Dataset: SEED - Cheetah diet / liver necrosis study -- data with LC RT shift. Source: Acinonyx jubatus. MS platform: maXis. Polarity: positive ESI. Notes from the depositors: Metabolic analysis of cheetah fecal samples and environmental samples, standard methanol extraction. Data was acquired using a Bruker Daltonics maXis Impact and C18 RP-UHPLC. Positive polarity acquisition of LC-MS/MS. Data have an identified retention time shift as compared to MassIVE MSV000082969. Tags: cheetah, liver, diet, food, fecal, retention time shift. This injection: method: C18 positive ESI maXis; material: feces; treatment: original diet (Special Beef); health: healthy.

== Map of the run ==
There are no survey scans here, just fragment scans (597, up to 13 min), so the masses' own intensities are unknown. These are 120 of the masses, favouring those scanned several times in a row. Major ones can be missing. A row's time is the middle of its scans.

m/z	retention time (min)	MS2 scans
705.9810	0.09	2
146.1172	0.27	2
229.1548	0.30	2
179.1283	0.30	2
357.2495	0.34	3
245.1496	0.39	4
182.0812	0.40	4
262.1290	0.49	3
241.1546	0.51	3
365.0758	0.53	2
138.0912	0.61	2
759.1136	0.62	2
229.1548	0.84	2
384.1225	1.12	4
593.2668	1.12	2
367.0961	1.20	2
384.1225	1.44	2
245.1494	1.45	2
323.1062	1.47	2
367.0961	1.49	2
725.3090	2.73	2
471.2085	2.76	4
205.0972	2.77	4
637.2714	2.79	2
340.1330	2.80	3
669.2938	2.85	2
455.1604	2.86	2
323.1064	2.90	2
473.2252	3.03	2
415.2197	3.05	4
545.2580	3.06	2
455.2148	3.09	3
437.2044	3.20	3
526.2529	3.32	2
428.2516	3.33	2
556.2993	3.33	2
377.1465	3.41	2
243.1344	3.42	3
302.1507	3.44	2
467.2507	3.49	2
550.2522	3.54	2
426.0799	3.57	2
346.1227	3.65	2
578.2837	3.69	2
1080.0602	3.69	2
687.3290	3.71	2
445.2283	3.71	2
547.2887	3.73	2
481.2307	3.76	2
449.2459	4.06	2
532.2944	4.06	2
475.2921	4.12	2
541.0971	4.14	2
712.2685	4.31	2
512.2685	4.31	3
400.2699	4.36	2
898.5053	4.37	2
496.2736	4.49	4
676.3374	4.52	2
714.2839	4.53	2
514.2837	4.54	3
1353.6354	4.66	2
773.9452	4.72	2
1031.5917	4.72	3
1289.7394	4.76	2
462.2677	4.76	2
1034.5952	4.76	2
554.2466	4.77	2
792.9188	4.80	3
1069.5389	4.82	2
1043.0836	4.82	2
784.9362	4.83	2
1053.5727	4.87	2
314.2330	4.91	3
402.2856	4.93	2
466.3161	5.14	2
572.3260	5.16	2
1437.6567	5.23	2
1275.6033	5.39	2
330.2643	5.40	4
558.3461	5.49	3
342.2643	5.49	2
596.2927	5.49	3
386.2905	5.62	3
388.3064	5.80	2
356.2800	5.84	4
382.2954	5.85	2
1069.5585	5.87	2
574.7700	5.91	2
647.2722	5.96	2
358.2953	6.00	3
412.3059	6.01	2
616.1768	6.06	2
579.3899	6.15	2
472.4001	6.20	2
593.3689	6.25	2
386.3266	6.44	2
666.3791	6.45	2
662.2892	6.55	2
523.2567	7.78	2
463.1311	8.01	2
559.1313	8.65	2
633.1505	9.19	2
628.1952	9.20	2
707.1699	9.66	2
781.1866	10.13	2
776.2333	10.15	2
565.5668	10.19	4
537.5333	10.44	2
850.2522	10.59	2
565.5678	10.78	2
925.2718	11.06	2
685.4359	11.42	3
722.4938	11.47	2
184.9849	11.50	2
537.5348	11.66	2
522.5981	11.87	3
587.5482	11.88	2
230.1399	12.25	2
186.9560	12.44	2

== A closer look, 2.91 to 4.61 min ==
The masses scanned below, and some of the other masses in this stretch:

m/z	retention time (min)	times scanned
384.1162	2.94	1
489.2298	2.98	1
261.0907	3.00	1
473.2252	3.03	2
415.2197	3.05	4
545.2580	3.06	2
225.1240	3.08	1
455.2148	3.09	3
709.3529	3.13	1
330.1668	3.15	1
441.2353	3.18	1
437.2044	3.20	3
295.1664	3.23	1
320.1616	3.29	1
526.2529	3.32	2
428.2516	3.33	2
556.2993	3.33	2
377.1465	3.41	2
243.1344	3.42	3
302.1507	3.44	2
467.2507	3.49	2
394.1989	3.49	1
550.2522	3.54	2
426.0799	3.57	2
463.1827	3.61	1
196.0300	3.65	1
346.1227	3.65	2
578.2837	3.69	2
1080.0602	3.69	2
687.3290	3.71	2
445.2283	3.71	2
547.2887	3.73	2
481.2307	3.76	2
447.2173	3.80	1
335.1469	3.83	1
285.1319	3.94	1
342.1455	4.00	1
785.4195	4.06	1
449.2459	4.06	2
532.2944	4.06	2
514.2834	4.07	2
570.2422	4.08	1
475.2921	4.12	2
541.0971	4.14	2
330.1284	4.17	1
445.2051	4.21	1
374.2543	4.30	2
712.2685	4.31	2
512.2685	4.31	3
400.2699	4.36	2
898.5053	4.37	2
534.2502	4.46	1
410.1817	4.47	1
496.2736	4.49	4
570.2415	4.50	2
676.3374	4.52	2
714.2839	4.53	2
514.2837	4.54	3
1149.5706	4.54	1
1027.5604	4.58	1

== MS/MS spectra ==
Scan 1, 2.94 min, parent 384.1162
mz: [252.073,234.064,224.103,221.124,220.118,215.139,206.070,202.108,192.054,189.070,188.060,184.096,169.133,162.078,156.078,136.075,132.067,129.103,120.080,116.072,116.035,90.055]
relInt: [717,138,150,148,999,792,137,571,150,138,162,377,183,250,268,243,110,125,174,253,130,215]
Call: Tentative composition C14H18N5O8+.

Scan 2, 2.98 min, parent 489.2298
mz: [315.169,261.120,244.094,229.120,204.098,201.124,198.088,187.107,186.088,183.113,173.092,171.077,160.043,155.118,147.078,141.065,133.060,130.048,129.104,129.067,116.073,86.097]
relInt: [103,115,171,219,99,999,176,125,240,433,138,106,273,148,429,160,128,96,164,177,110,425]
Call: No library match. No formula scored well. Low-mass fragments fit 173.092 C7H13N2O3+, 171.077 C7H11N2O3+, 155.118 C8H15N2O+, 86.097 C5H12N+.

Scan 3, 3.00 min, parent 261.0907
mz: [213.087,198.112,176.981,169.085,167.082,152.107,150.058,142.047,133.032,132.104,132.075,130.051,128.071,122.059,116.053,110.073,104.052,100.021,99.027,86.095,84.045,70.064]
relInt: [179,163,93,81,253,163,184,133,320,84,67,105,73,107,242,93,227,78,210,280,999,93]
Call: Tentatively PyroGlu-Met, CSCCC(NC(=O)C1CCC(=O)N1)C(=O)O or a related isomer (C10H16N2O4S, [M+H]+). Confidence 0.61. Likely class: Carboxylic acids and derivatives.
Fragment ions: 70.064: C4H8N+ | 84.045: C4H6NO+ | 99.027: C5H7S+ | 100.021: C4H6NS+ | 104.052: C4H10NS+ | 116.053: C5H10NS+ | 122.059: C7H8NO+ | 128.071: C6H10NO2+ | 133.032: C5H9O2S+ | 150.058: C5H12NO2S+ | 152.107: C9H14NO+ | 167.082: C8H11N2O2+ loss of C2H6O2S | 198.112: C10H16NO3+ loss of HNOS | 213.087: C9H13N2O4+ loss of CH4S
Structure candidates for C10H16N2O4S [M+H]+, most likely first: PyroGlu-Met, CSCCC(NC(=O)C1CCC(=O)N1)C(=O)O 24% | something else 76%

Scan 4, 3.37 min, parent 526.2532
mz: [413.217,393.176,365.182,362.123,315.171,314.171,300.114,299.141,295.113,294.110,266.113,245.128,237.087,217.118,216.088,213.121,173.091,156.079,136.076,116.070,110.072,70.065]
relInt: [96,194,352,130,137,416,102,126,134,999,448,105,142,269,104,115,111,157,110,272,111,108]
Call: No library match. No formula scored well. Low-mass fragments fit 173.091 C7H13N2O3+, 110.072 C5H8N3+, 70.065 C4H8N+.

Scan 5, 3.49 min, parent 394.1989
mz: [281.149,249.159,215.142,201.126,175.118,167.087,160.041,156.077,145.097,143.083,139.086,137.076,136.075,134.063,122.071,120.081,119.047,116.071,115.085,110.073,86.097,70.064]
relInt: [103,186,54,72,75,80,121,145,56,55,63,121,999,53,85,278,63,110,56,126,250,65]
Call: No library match. No formula scored well. Low-mass fragments fit 145.097 C6H13N2O2+, 139.086 C7H11N2O+, 136.075 C8H10NO+, 122.071 C6H8N3+, 120.081 C8H10N+, 116.071 C5H10NO2+, 86.097 C5H12N+.

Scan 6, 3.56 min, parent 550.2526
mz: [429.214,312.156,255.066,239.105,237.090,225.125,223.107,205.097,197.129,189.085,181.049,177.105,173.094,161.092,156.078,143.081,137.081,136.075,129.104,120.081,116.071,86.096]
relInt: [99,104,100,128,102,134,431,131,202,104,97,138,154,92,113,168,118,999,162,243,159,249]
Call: C25H36N5O9+; most likely C25H35N5O9 as [M+H]+. No structure assigned. Confidence 0.91. Likely class: Polypeptides. This scan alone may not settle the call.
Fragment ions: 86.096: C5H12N+ | 116.071: C5H10NO2+ | 120.081: C8H10N+ | 136.075: C8H10NO+ | 143.081: C6H11N2O2+ | 156.078: C6H10N3O2+ | 161.092: C6H13N2O3+ | 173.094: C10H11N3+• | 181.049: C9H9O4+ | 197.129: C10H17N2O2+ | 205.097: C11H13N2O2+ | 223.107: C11H15N2O3+ | 237.090: C14H11N3O+• | 239.105: C14H13N3O+• | 312.156: C14H22N3O5+ | 429.214: C22H29N4O5+
Structure candidates for C25H35N5O9 [M+H]+, most likely first: CC(C)CC(NC(=O)C1CCC(=O)N1)C(=O)NC(CO)C(=O)NC(Cc1ccc(O)cc1)C(=O)NCC(=O)O (in silico) 11% | CCC(C)C(NC(=O)C1CCC(=O)N1)C(=O)NC(CO)C(=O)NC(Cc1ccc(O)cc1)C(=O)NCC(=O)O (in silico) 4% | something else 85%

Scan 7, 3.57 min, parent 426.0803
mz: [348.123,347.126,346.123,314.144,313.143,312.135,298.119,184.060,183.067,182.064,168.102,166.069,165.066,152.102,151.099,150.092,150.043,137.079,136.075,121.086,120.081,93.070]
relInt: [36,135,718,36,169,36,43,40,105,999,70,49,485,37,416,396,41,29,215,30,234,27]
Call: C17H20N3O6S2+; most likely C17H19N3O6S2 as [M+H]+. No structure assigned. Confidence 0.75.
Fragment ions: 120.081: C8H10N+ | 136.075: C8H10NO+ | 150.092: C9H12NO+ | 151.099: C9H13NO+• | 165.066: C8H9N2O2+ | 168.102: C9H14NO2+ | 182.064: C9H12NOS+ | 298.119: C16H16N3O3+ | 313.143: C17H19N3O3+• | 346.123: C17H20N3O3S+ loss of SO3

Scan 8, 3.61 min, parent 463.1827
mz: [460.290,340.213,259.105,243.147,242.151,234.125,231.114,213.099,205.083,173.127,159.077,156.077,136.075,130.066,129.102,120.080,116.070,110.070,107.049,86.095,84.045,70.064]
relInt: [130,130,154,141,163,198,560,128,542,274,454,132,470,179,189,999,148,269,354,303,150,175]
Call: Tentative composition C21H27N4O8+. Confidence 0.56.
Fragment ions: 84.045: C4H6NO+ | 107.049: C7H7O+ | 116.070: C5H10NO2+ | 120.080: C8H10N+ | 129.102: C6H13N2O+ | 130.066: C9H8N+ | 136.075: C8H10NO+ | 156.077: C6H10N3O2+ | 159.077: C6H11N2O3+ | 205.083: C7H13N2O5+ | 213.099: C8H13N4O3+ | 231.114: C13H15N2O2+ | 234.125: C14H18O3+• | 259.105: C11H17NO6+•
Structure candidates for C21H26N4O8 [M+H]+, most likely first: CC(NC(=O)C(CC(=O)O)NC(=O)C(Cc1ccccc1)NC(=O)C1CCC(=O)N1)C(=O)O (in silico) 9% | COC(=O)CNC(=O)C(CC(=O)O)NC(=O)C(Cc1ccccc1)NC(=O)C1CCC(=O)N1 (in silico) 3% | something else 88%

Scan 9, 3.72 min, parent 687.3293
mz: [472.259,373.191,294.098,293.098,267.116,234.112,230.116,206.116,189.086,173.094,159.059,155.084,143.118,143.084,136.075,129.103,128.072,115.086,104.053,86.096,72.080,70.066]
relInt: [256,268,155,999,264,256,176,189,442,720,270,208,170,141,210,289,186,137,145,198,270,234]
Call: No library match. No formula scored well. Low-mass fragments fit 143.118 C7H15N2O+, 72.080 C4H10N+, 70.066 C4H8N+.

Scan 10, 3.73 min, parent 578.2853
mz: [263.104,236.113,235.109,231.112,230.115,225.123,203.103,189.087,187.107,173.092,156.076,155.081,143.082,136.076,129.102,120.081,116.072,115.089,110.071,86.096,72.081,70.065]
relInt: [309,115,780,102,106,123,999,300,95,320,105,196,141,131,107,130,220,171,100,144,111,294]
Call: C27H40N5O9+; most likely C27H39N5O9 as [M+H]+. No structure assigned. Confidence 0.84. Likely class: Polypeptides.
Fragment ions: 70.065: C4H8N+ | 72.081: C4H10N+ | 86.096: C5H12N+ | 110.071: C5H8N3+ | 120.081: C8H10N+ | 129.102: C6H13N2O+ | 136.076: C8H10NO+ | 143.082: C6H11N2O2+ | 155.081: C7H11N2O2+ | 156.076: C6H10N3O2+ | 173.092: C7H13N2O3+ | 187.107: C8H15N2O3+ | 189.087: C7H13N2O4+ | 203.103: C8H15N2O4+ | 225.123: C11H17N2O3+ | 231.112: C11H13N5O+• | 235.109: C12H15N2O3+ | 263.104: C13H15N2O4+

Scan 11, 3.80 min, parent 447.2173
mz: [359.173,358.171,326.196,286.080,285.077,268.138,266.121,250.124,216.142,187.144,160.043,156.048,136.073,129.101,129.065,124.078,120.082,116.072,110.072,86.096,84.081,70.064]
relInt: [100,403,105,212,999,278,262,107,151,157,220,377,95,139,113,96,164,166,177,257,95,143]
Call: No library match. No formula scored well. Low-mass fragments fit 110.072 C5H8N3+, 86.096 C5H12N+, 84.081 C5H10N+.

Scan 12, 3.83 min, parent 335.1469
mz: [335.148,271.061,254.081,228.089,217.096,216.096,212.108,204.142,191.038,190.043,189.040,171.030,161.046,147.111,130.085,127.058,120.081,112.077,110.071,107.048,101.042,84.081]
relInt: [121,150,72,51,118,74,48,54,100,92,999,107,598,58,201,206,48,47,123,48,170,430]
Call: [M+H]+ of C14H26N2O3S2; best candidate, uncertain: Lipoyllysine, NC(CCCCNC(=O)CCCCC1CCSS1)C(=O)O. Confidence 0.53. Likely class: Dithiolanes.
Fragment ions: 84.081: C5H10N+ | 101.042: C5H9S+ | 120.081: C8H10N+ | 127.058: C7H11S+ | 130.085: C6H12NO2+ | 161.046: C9H7NO2+• | 171.030: C8H11S2+ | 189.040: C8H13OS2+ | 204.142: C10H22NOS+ | 335.148: precursor
Structure candidates for C14H26N2O3S2 [M+H]+, most likely first: Lipoyllysine, NC(CCCCNC(=O)CCCCC1CCSS1)C(=O)O 53% | something else 47%

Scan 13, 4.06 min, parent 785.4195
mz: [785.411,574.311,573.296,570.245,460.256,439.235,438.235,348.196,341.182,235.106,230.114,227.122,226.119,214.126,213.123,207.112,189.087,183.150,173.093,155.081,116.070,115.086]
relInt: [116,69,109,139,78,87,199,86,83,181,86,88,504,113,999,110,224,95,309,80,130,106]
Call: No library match. No formula scored well. Low-mass fragments fit 116.070 C5H10NO2+, 115.086 C5H11N2O+.

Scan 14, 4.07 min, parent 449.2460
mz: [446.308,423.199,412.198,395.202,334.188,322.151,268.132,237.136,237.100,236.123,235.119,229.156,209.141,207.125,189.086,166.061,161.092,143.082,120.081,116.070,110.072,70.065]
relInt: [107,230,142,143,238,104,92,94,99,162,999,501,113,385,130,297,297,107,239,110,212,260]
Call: Probably not a sample metabolite as such: magnesium adduct ion, MgC17H37N4O8+. Confidence 0.81.

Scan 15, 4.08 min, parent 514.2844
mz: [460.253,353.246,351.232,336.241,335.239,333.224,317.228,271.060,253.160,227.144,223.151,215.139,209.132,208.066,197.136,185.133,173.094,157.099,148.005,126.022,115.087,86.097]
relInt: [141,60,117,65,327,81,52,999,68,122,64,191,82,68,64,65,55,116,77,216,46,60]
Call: C26H44NO7S+; most likely C26H43NO7S as [M+H]+. No structure assigned. Confidence 0.74. Likely class: Steroids and steroid derivatives.
Fragment ions: 86.097: C5H12N+ | 126.022: C2H8NO3S+ | 185.133: C14H17+ | 197.136: C12H21S+ | 209.132: C16H17+ | 223.151: C14H23S+ | 227.144: C16H19O+ | 253.160: C18H21O+ | 271.060: C15H11O5+ | 333.224: C21H33OS+ | 351.232: C24H31O2+ | 353.246: C24H33O2+ | 460.253: C26H38NO4S+ loss of 3 H2O
Structure candidates for C26H43NO7S [M+H]+, most likely first: 7-oxo-taurodeoxycholate, CC(CCC(=O)NCCS(=O)(=O)O)C1CCC2C3C(=O)CC4CC(O)CCC4(C)C3CC(O)C12C 38% | something else 62%

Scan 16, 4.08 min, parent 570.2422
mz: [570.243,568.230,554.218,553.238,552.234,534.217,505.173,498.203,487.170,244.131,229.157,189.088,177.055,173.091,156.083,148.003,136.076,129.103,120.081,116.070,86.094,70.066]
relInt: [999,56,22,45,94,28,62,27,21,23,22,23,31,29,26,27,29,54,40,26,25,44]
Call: Best formula C28H30F3N7O3 as [M+H]+; not identified further.
Fragment ions: 116.070: C5H10NO2+ | 120.081: C8H10N+ | 129.103: C6H13N2O+ | 156.083: C5H12F2NO2+ | 173.091: C7H13N2O3+ | 177.055: C10H9O3+ | 229.157: C9H18FN6+ | 487.170: C23H22F3N6O3+ loss of C5H9N | 505.173: C27H22F3N5O2+• | 534.217: C28H28F2N6O3+• | 552.234: C28H29F3N7O2+ loss of H2O | 570.243: precursor

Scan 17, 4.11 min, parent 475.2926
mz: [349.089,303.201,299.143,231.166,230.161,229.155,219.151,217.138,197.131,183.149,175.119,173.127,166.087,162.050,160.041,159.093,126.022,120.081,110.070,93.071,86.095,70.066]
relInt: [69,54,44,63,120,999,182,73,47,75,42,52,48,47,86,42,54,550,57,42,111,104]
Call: C25H39N4O5+; most likely C25H38N4O5 as [M+H]+. No structure assigned. This scan alone may not settle the call. Confidence 0.71.
Fragment ions: 93.071: C7H9+ | 120.081: C8H10N+ | 162.050: C4H8N3O4+ | 166.087: C9H12NO2+ | 175.119: C6H15N4O2+ | 183.149: C10H19N2O+ | 229.155: C11H21N2O3+ | 299.143: C22H19O+
Structure candidates for C25H38N4O5 [M+H]+, most likely first: CCC(C)C(NC(=O)C1CCCN1C(=O)C(N)Cc1ccccc1)C(=O)NC(C(=O)O)C(C)C 6% | CCC(C)C(NC(=O)C1CCCN1C(=O)C(Cc1ccccc1)NC(=O)C(N)C(C)C)C(=O)O (in silico) 4% | CCC(C)C(NC(=O)C1CCCN1C(=O)C(NC(=O)C(N)Cc1ccccc1)C(C)C)C(=O)O (in silico) 3% | something else 87%

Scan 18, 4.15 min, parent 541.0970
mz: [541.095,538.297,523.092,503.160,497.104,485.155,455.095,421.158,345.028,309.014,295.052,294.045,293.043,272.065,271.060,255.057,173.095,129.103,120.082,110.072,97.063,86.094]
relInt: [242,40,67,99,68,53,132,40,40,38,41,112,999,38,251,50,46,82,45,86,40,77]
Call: Likely Malonylgenistin, O=C(O)CC(=O)OCC1OC(Oc2cc(O)c3c(=O)c(-c4ccc(O)cc4)coc3c2)C(O)C(O)C1O or a close isomer (C24H22O13, [M+Na]+). Confidence 0.71.
Fragment ions: 271.060: C15H11O5+ | 293.043: C15H10NaO5+ | 455.095: C21H20NaO10+ loss of C3H2O3 | 497.104: C23H22NaO11+ loss of CO2 | 541.095: precursor
Structure candidates for C24H22O13 [M+Na]+, most likely first: Malonylgenistin, O=C(O)CC(=O)OCC1OC(Oc2cc(O)c3c(=O)c(-c4ccc(O)cc4)coc3c2)C(O)C(O)C1O 22% | O=C(O)CC(=O)OCC1OC(Oc2cc(O)c3c(=O)cc(-c4ccc(O)cc4)oc3c2)C(O)C(O)C1O 16% | something else 62%

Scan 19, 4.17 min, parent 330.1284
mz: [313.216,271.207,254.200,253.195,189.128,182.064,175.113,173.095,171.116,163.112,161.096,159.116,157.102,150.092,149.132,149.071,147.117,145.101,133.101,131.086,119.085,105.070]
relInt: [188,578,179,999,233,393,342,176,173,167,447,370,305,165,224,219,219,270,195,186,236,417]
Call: Ion formula C17H20N3O2S+; adduct and structure open. Confidence 0.99.
Fragment ions: 105.070: C8H9+ | 119.085: C9H11+ | 131.086: C10H11+ | 133.101: C10H13+ | 145.101: C11H13+ | 147.117: C11H15+ | 149.071: C8H9N2O+ | 149.132: C11H17+ | 150.092: C9H12NO+ | 157.102: C12H13+ | 159.116: C12H15+ | 161.096: C11H13O+ | 163.112: C11H15O+ | 171.116: C13H15+ | 173.095: C12H13O+ | 175.113: C12H15O+ | 182.064: C9H12NOS+ | 189.128: C13H17O+

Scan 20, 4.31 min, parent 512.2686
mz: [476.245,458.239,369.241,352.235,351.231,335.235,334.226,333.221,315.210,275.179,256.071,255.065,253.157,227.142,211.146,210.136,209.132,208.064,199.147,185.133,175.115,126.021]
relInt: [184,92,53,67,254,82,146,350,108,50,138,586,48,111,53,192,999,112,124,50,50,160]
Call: C26H42NO7S+; most likely C26H41NO7S as [M+H]+. No structure assigned. Confidence 0.74. Likely class: Steroids and steroid derivatives.
Fragment ions: 126.021: C2H8NO3S+ | 175.115: C9H19OS+ | 185.133: C14H17+ | 208.064: C7H14NO4S+ | 209.132: C16H17+ | 255.065: C15H11O4+ | 275.179: C21H23+ | 315.210: C24H27+ | 333.221: C24H29O+ | 351.231: C24H31O2+ | 369.241: C24H33O3+ | 476.245: C26H38NO5S+ loss of 2 H2O
Structure candidates for C26H41NO7S [M+H]+, most likely first: CC(CCC(=O)NCCS(=O)(=O)O)C1CCC2C3C(O)CC4=CC(=O)CCC4(C)C3CC(O)C12C (in silico) 11% | something else 89%

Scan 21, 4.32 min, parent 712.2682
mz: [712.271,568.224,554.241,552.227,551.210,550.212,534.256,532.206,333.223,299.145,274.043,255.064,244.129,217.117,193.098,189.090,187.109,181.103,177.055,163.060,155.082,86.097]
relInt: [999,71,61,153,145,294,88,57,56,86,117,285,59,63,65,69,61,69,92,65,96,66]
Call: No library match. No formula scored well. Mass differences fit C6H12O6 to 532.206. Low-mass fragments fit 163.060 C6H11O5+, 155.082 C7H11N2O2+, 86.097 C5H12N+.

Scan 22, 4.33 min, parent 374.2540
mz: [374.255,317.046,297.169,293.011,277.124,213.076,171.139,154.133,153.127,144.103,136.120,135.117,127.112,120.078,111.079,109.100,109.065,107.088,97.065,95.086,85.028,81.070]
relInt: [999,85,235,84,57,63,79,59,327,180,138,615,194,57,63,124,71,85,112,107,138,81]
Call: Tentative composition C19H36NO6+. Confidence 0.81.
Fragment ions: 81.070: C6H9+ | 85.028: C4H5O2+ | 95.086: C7H11+ | 97.065: C6H9O+ | 109.065: C7H9O+ | 109.100: C8H13+ | 127.112: C8H15O+ | 135.117: C10H15+ | 153.127: C10H17O+ | 171.139: C10H19O2+ | 297.169: C16H25O5+ | 374.255: precursor

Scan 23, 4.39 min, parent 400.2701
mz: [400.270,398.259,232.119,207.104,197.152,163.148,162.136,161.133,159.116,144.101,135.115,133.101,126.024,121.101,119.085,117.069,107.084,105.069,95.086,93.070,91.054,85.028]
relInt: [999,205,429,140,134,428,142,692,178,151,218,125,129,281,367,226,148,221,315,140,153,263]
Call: Tentatively the lipid CAR 14:2;O2 (C21H37NO6, [M+H]+). Confidence 0.79.
Fragment ions: 85.028: C4H5O2+ | 91.054: C7H7+ | 93.070: C7H9+ | 95.086: C7H11+ | 105.069: C8H9+ | 117.069: C9H9+ | 119.085: C9H11+ | 121.101: C9H13+ | 133.101: C10H13+ | 159.116: C12H15+ | 161.133: C12H17+ | 163.148: C12H19+ | 207.104: C15H13N+• | 400.270: precursor

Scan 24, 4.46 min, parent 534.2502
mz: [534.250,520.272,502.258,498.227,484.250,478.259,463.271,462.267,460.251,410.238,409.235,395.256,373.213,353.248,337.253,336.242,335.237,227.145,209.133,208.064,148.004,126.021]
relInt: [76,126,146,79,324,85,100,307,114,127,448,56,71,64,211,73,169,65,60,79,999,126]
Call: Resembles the [M+Na]+ spectrum of Taurocholic acid (CC(CCC(=O)NCCS(=O)(=O)O)C1CCC2C3C(O)CC4CC(O)CCC4(C)C3CC(O)C12C, m/z 538.2809); the precursor differs by -H4. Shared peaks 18, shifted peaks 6. Formula C26H41NO7S, [M+Na]+. The scaffold is a hypothesis.
Fragment ions: 126.021: C2H8NO3S+ | 208.064: C7H14NO4S+ | 227.145: C11H24NaOS+ | 395.256: C24H36NaO3+ | 409.235: C24H34NaO4+ | 534.250: precursor

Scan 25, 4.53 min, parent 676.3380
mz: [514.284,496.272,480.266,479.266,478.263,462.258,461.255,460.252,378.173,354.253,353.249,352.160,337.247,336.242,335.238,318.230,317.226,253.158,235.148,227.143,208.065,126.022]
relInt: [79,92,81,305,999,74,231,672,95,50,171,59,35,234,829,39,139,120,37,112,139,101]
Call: C32H54NO12S+; most likely C32H53NO12S as [M+H]+. No structure assigned. Confidence 0.83. Likely class: Steroids and steroid derivatives.
Fragment ions: 126.022: C2H8NO3S+ | 227.143: C16H19O+ | 253.158: C18H21O+ | 317.226: C24H29+ | 335.238: C24H31O+ | 352.160: C14H26NO9+ | 353.249: C24H33O2+ | 378.173: C20H28NO4S+ | 478.263: C26H40NO5S+ | 496.272: C26H42NO6S+ | 514.284: C26H44NO7S+

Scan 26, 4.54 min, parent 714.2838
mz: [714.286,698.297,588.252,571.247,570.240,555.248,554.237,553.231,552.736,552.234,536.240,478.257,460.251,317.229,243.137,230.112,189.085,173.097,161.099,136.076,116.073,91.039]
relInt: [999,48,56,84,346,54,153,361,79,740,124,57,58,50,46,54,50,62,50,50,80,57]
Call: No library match. No formula scored well. Low-mass fragments fit 91.039 C3H7O3+.

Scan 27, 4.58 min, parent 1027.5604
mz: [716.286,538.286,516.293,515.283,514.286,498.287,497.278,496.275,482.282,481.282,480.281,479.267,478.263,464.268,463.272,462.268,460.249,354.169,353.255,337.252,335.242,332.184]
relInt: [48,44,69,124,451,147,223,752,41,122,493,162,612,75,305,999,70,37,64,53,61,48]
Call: Ion formula C52H87N2O14S2+; adduct and structure open. Confidence 0.95. Likely class: Steroids and steroid derivatives. This ion alone may not settle the call.
Fragment ions: 335.242: C17H35O6+ | 353.255: C17H37O7+ | 460.249: C29H34NO4+ | 464.268: C22H42NO7S+

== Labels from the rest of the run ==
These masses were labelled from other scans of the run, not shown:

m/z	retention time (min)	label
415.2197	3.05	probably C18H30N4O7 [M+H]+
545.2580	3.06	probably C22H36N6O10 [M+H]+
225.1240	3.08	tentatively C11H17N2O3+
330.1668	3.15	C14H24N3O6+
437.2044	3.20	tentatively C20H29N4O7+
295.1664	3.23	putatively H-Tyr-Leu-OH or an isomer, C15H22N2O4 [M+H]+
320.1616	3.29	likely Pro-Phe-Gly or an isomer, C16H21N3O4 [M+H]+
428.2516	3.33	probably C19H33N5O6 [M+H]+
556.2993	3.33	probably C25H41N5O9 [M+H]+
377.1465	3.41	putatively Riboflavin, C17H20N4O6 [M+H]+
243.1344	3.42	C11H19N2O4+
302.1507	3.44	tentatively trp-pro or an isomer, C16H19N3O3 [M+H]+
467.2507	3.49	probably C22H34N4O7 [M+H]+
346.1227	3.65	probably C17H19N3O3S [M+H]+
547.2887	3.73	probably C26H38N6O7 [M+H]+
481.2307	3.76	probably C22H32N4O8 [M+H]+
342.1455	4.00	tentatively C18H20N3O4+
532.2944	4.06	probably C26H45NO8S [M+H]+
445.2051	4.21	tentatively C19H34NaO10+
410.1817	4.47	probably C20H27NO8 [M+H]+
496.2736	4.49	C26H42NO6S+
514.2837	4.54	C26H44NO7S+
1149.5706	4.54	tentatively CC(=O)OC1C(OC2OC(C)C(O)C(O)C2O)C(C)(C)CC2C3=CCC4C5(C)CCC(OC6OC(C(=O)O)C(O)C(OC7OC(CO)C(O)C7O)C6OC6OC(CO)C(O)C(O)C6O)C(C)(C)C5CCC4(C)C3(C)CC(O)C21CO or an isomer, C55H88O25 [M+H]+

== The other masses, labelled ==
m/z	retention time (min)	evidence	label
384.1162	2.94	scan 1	tentatively C14H18N5O8+
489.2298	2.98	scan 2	unknown
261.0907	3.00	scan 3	tentatively PyroGlu-Met or an isomer, C10H16N2O4S [M+H]+
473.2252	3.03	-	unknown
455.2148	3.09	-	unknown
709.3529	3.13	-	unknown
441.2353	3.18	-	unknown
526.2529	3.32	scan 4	unknown
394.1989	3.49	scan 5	unknown
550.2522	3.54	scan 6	probably C25H35N5O9 [M+H]+
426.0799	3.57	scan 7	probably C17H19N3O6S2 [M+H]+
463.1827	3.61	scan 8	tentatively C21H27N4O8+
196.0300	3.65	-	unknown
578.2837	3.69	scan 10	probably C27H39N5O9 [M+H]+
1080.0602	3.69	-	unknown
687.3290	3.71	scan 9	unknown
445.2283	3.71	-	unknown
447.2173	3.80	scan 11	unknown
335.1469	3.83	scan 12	tentatively Lipoyllysine, C14H26N2O3S2 [M+H]+
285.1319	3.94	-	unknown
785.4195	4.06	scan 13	unknown
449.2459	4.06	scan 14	probably a magnesium adduct ion
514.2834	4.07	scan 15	probably C26H43NO7S [M+H]+
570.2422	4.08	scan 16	probably C28H30F3N7O3 [M+H]+
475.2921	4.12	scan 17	probably C25H38N4O5 [M+H]+
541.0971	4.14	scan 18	likely Malonylgenistin or an isomer, C24H22O13 [M+Na]+
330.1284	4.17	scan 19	C17H20N3O2S+
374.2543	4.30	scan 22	tentatively C19H36NO6+
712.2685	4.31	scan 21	unknown
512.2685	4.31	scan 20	probably C26H41NO7S [M+H]+
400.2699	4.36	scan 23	tentatively CAR 14:2;O2, C21H37NO6 [M+H]+
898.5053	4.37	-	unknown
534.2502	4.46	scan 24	probably C26H41NO7S [M+Na]+
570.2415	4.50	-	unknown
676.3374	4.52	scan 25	probably C32H53NO12S [M+H]+
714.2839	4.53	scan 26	unknown
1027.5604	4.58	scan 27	probably C52H87N2O14S2+